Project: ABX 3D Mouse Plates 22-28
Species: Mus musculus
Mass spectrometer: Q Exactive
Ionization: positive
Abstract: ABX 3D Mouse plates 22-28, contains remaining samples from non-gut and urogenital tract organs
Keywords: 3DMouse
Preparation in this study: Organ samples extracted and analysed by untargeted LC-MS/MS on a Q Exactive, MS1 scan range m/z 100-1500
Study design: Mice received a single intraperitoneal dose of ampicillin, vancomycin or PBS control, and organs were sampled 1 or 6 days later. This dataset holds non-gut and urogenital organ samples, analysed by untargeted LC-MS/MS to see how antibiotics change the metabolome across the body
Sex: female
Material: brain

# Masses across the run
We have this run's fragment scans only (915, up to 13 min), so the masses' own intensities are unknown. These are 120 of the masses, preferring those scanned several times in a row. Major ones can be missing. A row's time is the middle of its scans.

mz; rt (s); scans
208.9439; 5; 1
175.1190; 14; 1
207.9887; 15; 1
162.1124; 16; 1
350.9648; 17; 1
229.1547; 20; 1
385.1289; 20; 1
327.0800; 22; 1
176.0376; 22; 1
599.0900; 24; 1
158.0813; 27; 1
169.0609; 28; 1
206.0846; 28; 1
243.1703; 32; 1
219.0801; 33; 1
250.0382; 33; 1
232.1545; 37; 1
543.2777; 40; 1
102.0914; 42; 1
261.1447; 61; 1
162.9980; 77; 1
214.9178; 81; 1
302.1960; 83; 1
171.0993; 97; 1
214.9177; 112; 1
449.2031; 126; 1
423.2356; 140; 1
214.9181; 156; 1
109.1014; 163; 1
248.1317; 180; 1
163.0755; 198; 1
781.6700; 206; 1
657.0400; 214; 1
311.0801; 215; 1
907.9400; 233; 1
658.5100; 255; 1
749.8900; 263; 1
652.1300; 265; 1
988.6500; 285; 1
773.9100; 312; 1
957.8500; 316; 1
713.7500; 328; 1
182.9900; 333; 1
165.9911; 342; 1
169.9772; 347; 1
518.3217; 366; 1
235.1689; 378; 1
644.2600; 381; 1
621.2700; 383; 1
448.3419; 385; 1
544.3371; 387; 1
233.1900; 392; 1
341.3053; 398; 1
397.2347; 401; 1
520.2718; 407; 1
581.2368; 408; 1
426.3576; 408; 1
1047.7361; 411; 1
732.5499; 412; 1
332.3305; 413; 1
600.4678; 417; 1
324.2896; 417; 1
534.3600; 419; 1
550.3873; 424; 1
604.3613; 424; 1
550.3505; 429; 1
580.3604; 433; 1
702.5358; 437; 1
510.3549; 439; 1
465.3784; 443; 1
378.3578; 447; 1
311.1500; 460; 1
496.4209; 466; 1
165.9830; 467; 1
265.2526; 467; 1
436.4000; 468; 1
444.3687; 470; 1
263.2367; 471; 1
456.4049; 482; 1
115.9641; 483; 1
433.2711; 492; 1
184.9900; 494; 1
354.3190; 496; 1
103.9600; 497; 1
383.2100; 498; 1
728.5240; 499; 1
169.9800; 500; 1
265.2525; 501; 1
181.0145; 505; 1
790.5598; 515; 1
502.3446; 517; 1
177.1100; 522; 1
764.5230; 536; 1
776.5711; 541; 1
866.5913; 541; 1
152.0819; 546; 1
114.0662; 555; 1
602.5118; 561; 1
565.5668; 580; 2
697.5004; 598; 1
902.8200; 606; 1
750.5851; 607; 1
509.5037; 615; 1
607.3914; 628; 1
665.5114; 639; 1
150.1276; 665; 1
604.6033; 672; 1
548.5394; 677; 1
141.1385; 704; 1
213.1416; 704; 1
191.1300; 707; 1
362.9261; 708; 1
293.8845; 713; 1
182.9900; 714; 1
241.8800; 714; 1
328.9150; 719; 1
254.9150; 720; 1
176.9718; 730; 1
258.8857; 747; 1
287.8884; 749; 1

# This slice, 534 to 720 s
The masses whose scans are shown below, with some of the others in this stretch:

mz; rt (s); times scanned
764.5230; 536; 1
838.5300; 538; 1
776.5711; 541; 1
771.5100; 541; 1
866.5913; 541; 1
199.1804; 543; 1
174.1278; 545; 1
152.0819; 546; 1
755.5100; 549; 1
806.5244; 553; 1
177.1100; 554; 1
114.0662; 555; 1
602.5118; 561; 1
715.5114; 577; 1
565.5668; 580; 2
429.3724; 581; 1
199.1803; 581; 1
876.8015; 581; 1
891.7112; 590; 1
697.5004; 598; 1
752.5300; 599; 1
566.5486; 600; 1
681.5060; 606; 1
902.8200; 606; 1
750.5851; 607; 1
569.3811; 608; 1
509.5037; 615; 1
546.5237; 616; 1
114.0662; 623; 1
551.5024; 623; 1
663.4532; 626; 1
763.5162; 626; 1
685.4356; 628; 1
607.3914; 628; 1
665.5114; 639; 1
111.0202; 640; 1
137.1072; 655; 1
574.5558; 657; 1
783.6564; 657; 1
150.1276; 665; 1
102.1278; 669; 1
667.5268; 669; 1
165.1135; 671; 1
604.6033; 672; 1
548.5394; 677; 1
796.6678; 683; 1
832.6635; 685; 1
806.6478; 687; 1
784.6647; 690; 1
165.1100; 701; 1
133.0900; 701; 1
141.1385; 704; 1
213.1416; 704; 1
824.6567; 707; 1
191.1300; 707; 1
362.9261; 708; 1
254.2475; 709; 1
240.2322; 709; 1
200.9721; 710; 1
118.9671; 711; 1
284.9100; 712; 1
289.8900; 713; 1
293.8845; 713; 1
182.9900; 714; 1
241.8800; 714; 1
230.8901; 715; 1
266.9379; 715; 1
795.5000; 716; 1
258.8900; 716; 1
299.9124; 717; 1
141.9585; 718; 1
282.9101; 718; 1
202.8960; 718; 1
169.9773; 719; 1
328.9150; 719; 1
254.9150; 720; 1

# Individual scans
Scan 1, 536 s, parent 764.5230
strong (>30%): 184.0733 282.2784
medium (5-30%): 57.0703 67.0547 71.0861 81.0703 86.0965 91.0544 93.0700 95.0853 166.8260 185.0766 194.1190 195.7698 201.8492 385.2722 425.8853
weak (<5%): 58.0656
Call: Best ion formula, uncertain: C43H75NO8P+. Confidence 0.87. Likely class: Glycerophospholipids.
Peaks: 282.2784 C18H36NO+ | 184.0733 C5H15NO4P+ | 95.0853 C7H11+ | 93.0700 C7H9+ | 91.0544 C7H7+ | 86.0965 C5H12N+ | 81.0703 C6H9+ | 71.0861 C5H11+ | 67.0547 C5H7+ | 58.0656 C3H8N+ | 57.0703 C4H9+

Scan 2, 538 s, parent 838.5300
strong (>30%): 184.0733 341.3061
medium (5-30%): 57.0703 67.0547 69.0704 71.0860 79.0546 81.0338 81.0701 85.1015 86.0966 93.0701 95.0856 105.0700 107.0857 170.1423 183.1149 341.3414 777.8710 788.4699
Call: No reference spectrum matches. No confident formula. Small ions: 107.0857 C8H11+, 105.0700 C8H9+, 95.0856 C7H11+, 93.0701 C7H9+, 86.0966 C5H12N+, 85.1015 C6H13+, 81.0701 C6H9+, 81.0338 C5H5O+, 79.0546 C6H7+, 71.0860 C5H11+, 69.0704 C5H9+, 67.0547 C5H7+, 57.0703 C4H9+.

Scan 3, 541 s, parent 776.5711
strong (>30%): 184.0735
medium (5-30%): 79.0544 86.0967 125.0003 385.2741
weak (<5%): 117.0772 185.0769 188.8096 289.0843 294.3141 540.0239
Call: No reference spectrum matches. No confident formula. Small ions: 86.0967 C5H12N+, 79.0544 C6H7+.

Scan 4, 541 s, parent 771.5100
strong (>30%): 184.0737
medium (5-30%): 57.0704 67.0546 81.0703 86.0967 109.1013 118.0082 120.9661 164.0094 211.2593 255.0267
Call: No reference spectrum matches. No confident formula. Small ions: 109.1013 C8H13+, 86.0967 C5H12N+, 81.0703 C6H9+, 67.0546 C5H7+, 57.0704 C4H9+.

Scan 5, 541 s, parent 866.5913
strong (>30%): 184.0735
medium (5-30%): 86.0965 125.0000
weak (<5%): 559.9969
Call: Tentatively the lipid PC 40:6;O2 (C48H84NO10P, [M+H]+). Confidence 0.69.
Peaks: 184.0735 C5H15NO4P+ | 125.0000 C2H6O4P+ | 86.0965 C5H12N+

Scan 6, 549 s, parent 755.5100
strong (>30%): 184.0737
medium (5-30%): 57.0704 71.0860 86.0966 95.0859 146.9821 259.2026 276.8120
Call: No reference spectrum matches. No confident formula. Small ions: 95.0859 C7H11+, 86.0966 C5H12N+, 71.0860 C5H11+, 57.0704 C4H9+.

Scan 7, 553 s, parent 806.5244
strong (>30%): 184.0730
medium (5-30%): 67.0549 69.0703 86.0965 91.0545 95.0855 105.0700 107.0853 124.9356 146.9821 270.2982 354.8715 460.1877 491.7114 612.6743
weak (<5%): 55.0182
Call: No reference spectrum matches. No confident formula. Small ions: 107.0853 C8H11+, 105.0700 C8H9+, 95.0855 C7H11+, 91.0545 C7H7+, 86.0965 C5H12N+, 69.0703 C5H9+, 67.0549 C5H7+.

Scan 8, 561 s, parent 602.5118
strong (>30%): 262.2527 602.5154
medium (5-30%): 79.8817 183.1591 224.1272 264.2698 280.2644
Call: Probably Cer 36:2;O3, C36H69NO4, as [M+Na]+. Confidence 0.72.
Peaks: 602.5154 C36H69NNaO4+ (precursor) | 280.2644 C18H34NO+ | 264.2698 C18H34N+ | 262.2527 C18H32N+

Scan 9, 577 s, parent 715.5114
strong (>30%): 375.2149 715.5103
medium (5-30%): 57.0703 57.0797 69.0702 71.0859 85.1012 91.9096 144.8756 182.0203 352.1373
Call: Best ion formula, uncertain: C41H72NaO8+. Confidence 0.80.
Peaks: 715.5103 C41H72NaO8+ (precursor) | 375.2149 C20H32NaO5+ | 85.1012 C6H13+ | 71.0859 C5H11+ | 69.0702 C5H9+ | 57.0703 C4H9+

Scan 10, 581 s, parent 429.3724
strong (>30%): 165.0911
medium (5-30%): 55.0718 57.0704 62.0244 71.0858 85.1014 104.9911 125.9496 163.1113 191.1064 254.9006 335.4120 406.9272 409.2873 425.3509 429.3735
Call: Best ion formula, uncertain: C29H49O2+. Confidence 0.86.
Peaks: 429.3735 C29H49O2+ (precursor) | 191.1064 C12H15O2+ | 165.0911 C10H13O2+ | 163.1113 C11H15O+ | 85.1014 C6H13+ | 71.0858 C5H11+ | 57.0704 C4H9+

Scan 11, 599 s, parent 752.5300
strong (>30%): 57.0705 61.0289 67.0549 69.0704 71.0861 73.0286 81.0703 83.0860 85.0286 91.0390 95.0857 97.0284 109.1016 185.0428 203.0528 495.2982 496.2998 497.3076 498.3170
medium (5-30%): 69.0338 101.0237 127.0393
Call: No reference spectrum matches. No confident formula. Small ions: 127.0393 C6H7O3+, 109.1016 C8H13+, 101.0237 C4H5O3+, 97.0284 C5H5O2+, 95.0857 C7H11+, 91.0390 C3H7O3+, 85.0286 C4H5O2+, 83.0860 C6H11+, 81.0703 C6H9+, 73.0286 C3H5O2+, 71.0861 C5H11+, 69.0704 C5H9+, 69.0338 C4H5O+, 67.0549 C5H7+, 61.0289 C2H5O2+, 57.0705 C4H9+.

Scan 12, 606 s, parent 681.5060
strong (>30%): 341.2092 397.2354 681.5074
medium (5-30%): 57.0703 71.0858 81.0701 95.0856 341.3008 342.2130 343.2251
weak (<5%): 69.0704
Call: Best ion formula, uncertain: C41H70NaO6+.
Peaks: 681.5074 C41H70NaO6+ (precursor) | 397.2354 C23H34NaO4+ | 343.2251 C20H32NaO3+ | 341.2092 C20H30NaO3+ | 95.0856 C7H11+ | 81.0701 C6H9+ | 71.0858 C5H11+ | 69.0704 C5H9+ | 57.0703 C4H9+

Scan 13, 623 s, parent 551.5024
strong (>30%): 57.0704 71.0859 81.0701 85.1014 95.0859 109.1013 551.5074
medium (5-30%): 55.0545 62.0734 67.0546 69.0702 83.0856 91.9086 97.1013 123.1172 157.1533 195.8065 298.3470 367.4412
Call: Best ion formula, uncertain: C35H67O4+.
Peaks: 551.5074 C35H67O4+ (precursor) | 123.1172 C9H15+ | 109.1013 C8H13+ | 97.1013 C7H13+ | 95.0859 C7H11+ | 85.1014 C6H13+ | 83.0856 C6H11+ | 81.0701 C6H9+ | 71.0859 C5H11+ | 69.0702 C5H9+ | 67.0546 C5H7+ | 57.0704 C4H9+ | 55.0545 C4H7+

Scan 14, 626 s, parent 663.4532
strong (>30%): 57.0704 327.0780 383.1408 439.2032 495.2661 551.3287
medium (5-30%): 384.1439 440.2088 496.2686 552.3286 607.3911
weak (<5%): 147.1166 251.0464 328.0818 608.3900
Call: Level 3: C42H63O4P | [M+H]+ | Tris(2,4-di-tert-butylphenyl)phosphate or isomer | CC(C)(C)c1ccc(OP(=O)(Oc2ccc(C(C)(C)C)cc2C(C)(C)C)Oc2ccc(C(C)(C)C)cc2C(C)(C)C)c(C(C)(C)C)c1. Class: Organic phosphoric acids and derivatives.
Peaks: 607.3911 C38H56O4P+ (loss of C4H8) | 551.3287 C34H48O4P+ (loss of C8H16) | 495.2661 C30H40O4P+ (loss of C12H24) | 439.2032 C26H32O4P+ | 383.1408 C22H24O4P+ | 327.0780 C18H16O4P+

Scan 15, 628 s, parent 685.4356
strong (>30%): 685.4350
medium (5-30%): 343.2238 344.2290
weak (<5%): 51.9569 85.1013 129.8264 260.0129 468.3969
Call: Comes out with scan 14, and the two masses fit one molecule, C42H63O4P, as [M+H]+ there and [M+Na]+ here. That would make the ion C42H63NaO4P+.

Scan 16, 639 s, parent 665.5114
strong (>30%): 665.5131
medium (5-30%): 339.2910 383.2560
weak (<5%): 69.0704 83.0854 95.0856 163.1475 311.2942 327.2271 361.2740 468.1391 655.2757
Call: Best ion formula, uncertain: C41H70NaO5+.
Peaks: 665.5131 C41H70NaO5+ (precursor) | 383.2560 C23H36NaO3+ | 361.2740 C23H37O3+ | 339.2910 C21H39O3+ | 311.2942 C20H39O2+ | 163.1475 C12H19+ | 95.0856 C7H11+ | 83.0854 C6H11+ | 69.0704 C5H9+

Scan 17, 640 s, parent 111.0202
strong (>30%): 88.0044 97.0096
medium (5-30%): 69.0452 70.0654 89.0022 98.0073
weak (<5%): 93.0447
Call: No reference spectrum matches. No confident formula.

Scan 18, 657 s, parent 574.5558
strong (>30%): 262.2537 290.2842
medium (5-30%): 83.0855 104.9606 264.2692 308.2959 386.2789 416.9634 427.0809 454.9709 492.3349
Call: Tentatively the lipid Cer 38:2;O2 (C38H73NO3, [M+H-H2O]+). Confidence 0.54.
Peaks: 308.2959 C20H38NO+ | 290.2842 C20H36N+ | 264.2692 C18H34N+ | 262.2537 C18H32N+ | 83.0855 C6H11+

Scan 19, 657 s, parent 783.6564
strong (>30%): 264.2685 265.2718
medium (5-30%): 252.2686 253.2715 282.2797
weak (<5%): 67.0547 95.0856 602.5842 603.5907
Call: Best ion formula, uncertain: C46H88NO8+. The selected precursor is its M+1 isotope peak. Confidence 0.50.

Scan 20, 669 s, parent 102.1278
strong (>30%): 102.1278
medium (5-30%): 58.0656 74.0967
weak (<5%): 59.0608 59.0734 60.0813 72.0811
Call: [M+H]+ of C6H15N, probably Triethylamine, CCN(CC)CC. Confidence 0.80. Likely class: Organonitrogen compounds.
Chance of each structure for C6H15N [M+H]+: 80% Triethylamine, CCN(CC)CC | 20% other
Peaks: 102.1278 C6H16N+ (precursor) | 74.0967 C4H12N+ (loss of C2H4) | 72.0811 C4H10N+ (loss of C2H6) | 60.0813 C3H10N+ (loss of C3H6) | 58.0656 C3H8N+ (loss of C3H8)

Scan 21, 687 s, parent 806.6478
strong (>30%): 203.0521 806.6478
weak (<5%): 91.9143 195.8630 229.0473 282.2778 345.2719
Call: Likely formula C46H89NO8 ([M+Na]+, ion C46H89NNaO8+). Confidence 0.72.
Peaks: 806.6478 C46H89NNaO8+ (precursor) | 203.0521 C6H12NaO6+

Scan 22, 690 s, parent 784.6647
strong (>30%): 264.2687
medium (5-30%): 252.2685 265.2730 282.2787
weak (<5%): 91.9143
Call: Comes out with scan 21, and the two masses fit one molecule, C46H89NO8, as [M+Na]+ there and [M+H]+ here. HexCer 18:1;O2/22:0, C46H89NO8, [M+H]+; hexosylceramide by its class-specific fragments.
Peaks: 282.2787 C18H36NO+ | 264.2687 C18H34N+ | 252.2685 C17H34N+

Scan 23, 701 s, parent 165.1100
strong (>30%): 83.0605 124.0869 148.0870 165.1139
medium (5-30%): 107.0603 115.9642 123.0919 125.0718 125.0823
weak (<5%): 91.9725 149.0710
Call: Possibly a dimer of the ion at 83.0605. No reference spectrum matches. No confident formula. Small ions: 83.0605 C4H7N2+.

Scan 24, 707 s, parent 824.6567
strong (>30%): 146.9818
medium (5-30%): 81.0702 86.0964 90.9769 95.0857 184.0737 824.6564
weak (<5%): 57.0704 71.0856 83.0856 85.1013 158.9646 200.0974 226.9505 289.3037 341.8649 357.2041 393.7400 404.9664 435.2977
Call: Best ion formula, uncertain: C46H91NNaO9+. Another ion of the same compound would help confirm this. Much of the strong signal is not assigned to this ion.

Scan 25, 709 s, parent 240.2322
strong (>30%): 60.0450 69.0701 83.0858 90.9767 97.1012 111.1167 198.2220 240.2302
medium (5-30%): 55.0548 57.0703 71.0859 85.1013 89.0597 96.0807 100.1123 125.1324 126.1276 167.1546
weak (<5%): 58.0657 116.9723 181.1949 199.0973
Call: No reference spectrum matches. No confident formula. Losses from the precursor: C2H2O to 198.2220. Small ions: 167.1546 C10H19N2+, 126.1276 C8H16N+, 125.1324 C9H17+, 111.1167 C8H15+, 100.1123 C6H14N+, 97.1012 C7H13+, 96.0807 C6H10N+, 85.1013 C6H13+, 83.0858 C6H11+, 71.0859 C5H11+, 69.0701 C5H9+, 60.0450 C2H6NO+, 58.0657 C3H8N+, 57.0703 C4H9+, 55.0548 C4H7+.

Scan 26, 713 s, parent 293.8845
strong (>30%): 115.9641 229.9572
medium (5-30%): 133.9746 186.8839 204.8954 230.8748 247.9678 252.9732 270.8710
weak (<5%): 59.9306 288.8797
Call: Reads as inorganic or metal-containing ion. Confidence 0.80.

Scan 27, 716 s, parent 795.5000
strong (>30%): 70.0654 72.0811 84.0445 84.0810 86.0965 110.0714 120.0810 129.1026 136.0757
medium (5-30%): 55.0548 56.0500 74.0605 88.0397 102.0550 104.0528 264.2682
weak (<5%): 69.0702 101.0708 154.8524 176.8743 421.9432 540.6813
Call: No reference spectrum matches. No confident formula. Small ions: 136.0757 C8H10NO+, 129.1026 C6H13N2O+, 120.0810 C8H10N+, 110.0714 C5H8N3+, 102.0550 C4H8NO2+, 88.0397 C3H6NO2+, 86.0965 C5H12N+, 84.0810 C5H10N+, 84.0445 C4H6NO+, 74.0605 C3H8NO+, 72.0811 C4H10N+, 70.0654 C4H8N+, 56.0500 C3H6N+, 55.0548 C4H7+. Possible markers: 136.0757 (tyrosine immonium), 120.0810 (phenylalanine immonium), 110.0714 (histidine immonium).

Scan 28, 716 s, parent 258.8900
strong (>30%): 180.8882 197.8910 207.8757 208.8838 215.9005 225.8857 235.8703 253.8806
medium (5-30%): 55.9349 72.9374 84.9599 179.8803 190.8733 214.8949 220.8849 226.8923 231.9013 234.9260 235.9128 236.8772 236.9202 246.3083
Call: Reads as inorganic or metal-containing ion. Confidence 0.80.

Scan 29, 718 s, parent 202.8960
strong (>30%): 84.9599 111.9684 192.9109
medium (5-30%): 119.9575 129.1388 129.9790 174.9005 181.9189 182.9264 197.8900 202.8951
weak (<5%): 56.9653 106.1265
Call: Reads as inorganic or metal-containing ion. Confidence 0.80.

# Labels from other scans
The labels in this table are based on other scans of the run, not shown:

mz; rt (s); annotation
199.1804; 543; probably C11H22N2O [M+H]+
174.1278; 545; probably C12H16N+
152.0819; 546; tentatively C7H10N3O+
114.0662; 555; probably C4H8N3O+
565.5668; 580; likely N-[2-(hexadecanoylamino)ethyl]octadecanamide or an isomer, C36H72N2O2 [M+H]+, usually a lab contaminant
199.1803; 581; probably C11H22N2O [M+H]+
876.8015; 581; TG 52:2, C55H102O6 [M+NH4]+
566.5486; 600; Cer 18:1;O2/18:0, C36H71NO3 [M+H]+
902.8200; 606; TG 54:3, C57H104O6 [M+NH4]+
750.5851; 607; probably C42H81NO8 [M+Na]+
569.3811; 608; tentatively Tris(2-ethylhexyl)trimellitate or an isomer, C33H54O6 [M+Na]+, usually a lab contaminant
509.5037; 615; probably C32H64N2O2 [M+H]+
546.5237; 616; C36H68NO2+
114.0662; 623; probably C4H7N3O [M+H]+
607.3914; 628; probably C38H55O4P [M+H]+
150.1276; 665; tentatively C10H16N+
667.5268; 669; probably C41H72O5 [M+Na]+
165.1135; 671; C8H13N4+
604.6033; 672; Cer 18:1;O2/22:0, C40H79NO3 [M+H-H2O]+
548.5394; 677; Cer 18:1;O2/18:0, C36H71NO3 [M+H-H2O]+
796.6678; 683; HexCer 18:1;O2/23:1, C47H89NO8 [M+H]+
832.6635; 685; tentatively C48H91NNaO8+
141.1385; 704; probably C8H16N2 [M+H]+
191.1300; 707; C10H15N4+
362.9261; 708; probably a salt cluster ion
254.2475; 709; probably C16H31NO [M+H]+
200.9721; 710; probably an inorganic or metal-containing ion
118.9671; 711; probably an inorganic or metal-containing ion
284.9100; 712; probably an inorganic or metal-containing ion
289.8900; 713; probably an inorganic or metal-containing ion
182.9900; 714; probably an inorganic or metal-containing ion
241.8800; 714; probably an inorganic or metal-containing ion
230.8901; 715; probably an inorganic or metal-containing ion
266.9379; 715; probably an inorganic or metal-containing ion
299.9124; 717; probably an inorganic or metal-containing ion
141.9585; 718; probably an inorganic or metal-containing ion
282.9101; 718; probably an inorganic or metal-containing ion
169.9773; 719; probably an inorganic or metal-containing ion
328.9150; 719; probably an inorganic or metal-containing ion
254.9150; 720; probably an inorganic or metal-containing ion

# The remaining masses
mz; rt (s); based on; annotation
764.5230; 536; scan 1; tentatively C43H75NO8P+
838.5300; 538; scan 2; unlabelled
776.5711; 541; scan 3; unlabelled
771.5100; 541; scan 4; unlabelled
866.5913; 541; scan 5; tentatively PC 40:6;O2, C48H84NO10P [M+H]+
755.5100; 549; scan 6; unlabelled
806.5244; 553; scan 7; unlabelled
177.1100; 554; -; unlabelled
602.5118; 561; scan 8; likely Cer 36:2;O3, C36H69NO4 [M+Na]+
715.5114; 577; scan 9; tentatively C41H72NaO8+
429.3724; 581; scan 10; tentatively C29H49O2+
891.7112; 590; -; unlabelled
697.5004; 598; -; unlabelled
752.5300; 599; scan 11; unlabelled
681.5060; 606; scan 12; tentatively C41H70NaO6+
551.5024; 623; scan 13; tentatively C35H67O4+
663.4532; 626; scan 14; tentatively Tris(2,4-di-tert-butylphenyl)phosphate or an isomer, C42H63O4P [M+H]+, usually a lab contaminant
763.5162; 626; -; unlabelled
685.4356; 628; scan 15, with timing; probably [M+Na]+ of the molecule that gives 663.4532 (tentatively Tris(2,4-di-tert-butylphenyl)phosphate or an isomer), usually a lab contaminant
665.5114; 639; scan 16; tentatively C41H70NaO5+
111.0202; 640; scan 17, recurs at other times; unlabelled (perhaps background, or a peak's tail)
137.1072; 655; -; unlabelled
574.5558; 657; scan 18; tentatively Cer 38:2;O2, C38H73NO3 [M+H-H2O]+
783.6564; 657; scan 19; perhaps an isotope peak of C46H88NO8+
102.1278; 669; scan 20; likely Triethylamine, C6H15N [M+H]+, usually a lab contaminant
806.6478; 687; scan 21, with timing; probably [M+Na]+ of the molecule that gives 784.6647 (HexCer 18:1;O2/22:0)
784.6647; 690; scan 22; HexCer 18:1;O2/22:0, C46H89NO8 [M+H]+
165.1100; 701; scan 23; unlabelled
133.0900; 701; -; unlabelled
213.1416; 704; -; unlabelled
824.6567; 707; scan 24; tentatively C46H91NNaO9+ (the spectrum may be mixed)
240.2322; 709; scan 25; unlabelled
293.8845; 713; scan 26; probably an inorganic or metal-containing ion
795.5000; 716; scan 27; unlabelled
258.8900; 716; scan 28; probably an inorganic or metal-containing ion
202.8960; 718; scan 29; probably an inorganic or metal-containing ion

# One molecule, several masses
- At 626 s, 2 masses probably come from one molecule, tentatively Tris(2,4-di-tert-butylphenyl)phosphate or an isomer (C42H63O4P), usually a lab contaminant: 663.4532 [M+H]+ and 685.4356 [M+Na]+.
- At 690 s, 2 masses probably come from one molecule, HexCer 18:1;O2/22:0 (C46H89NO8): 784.6647 [M+H]+ and 806.6478 [M+Na]+.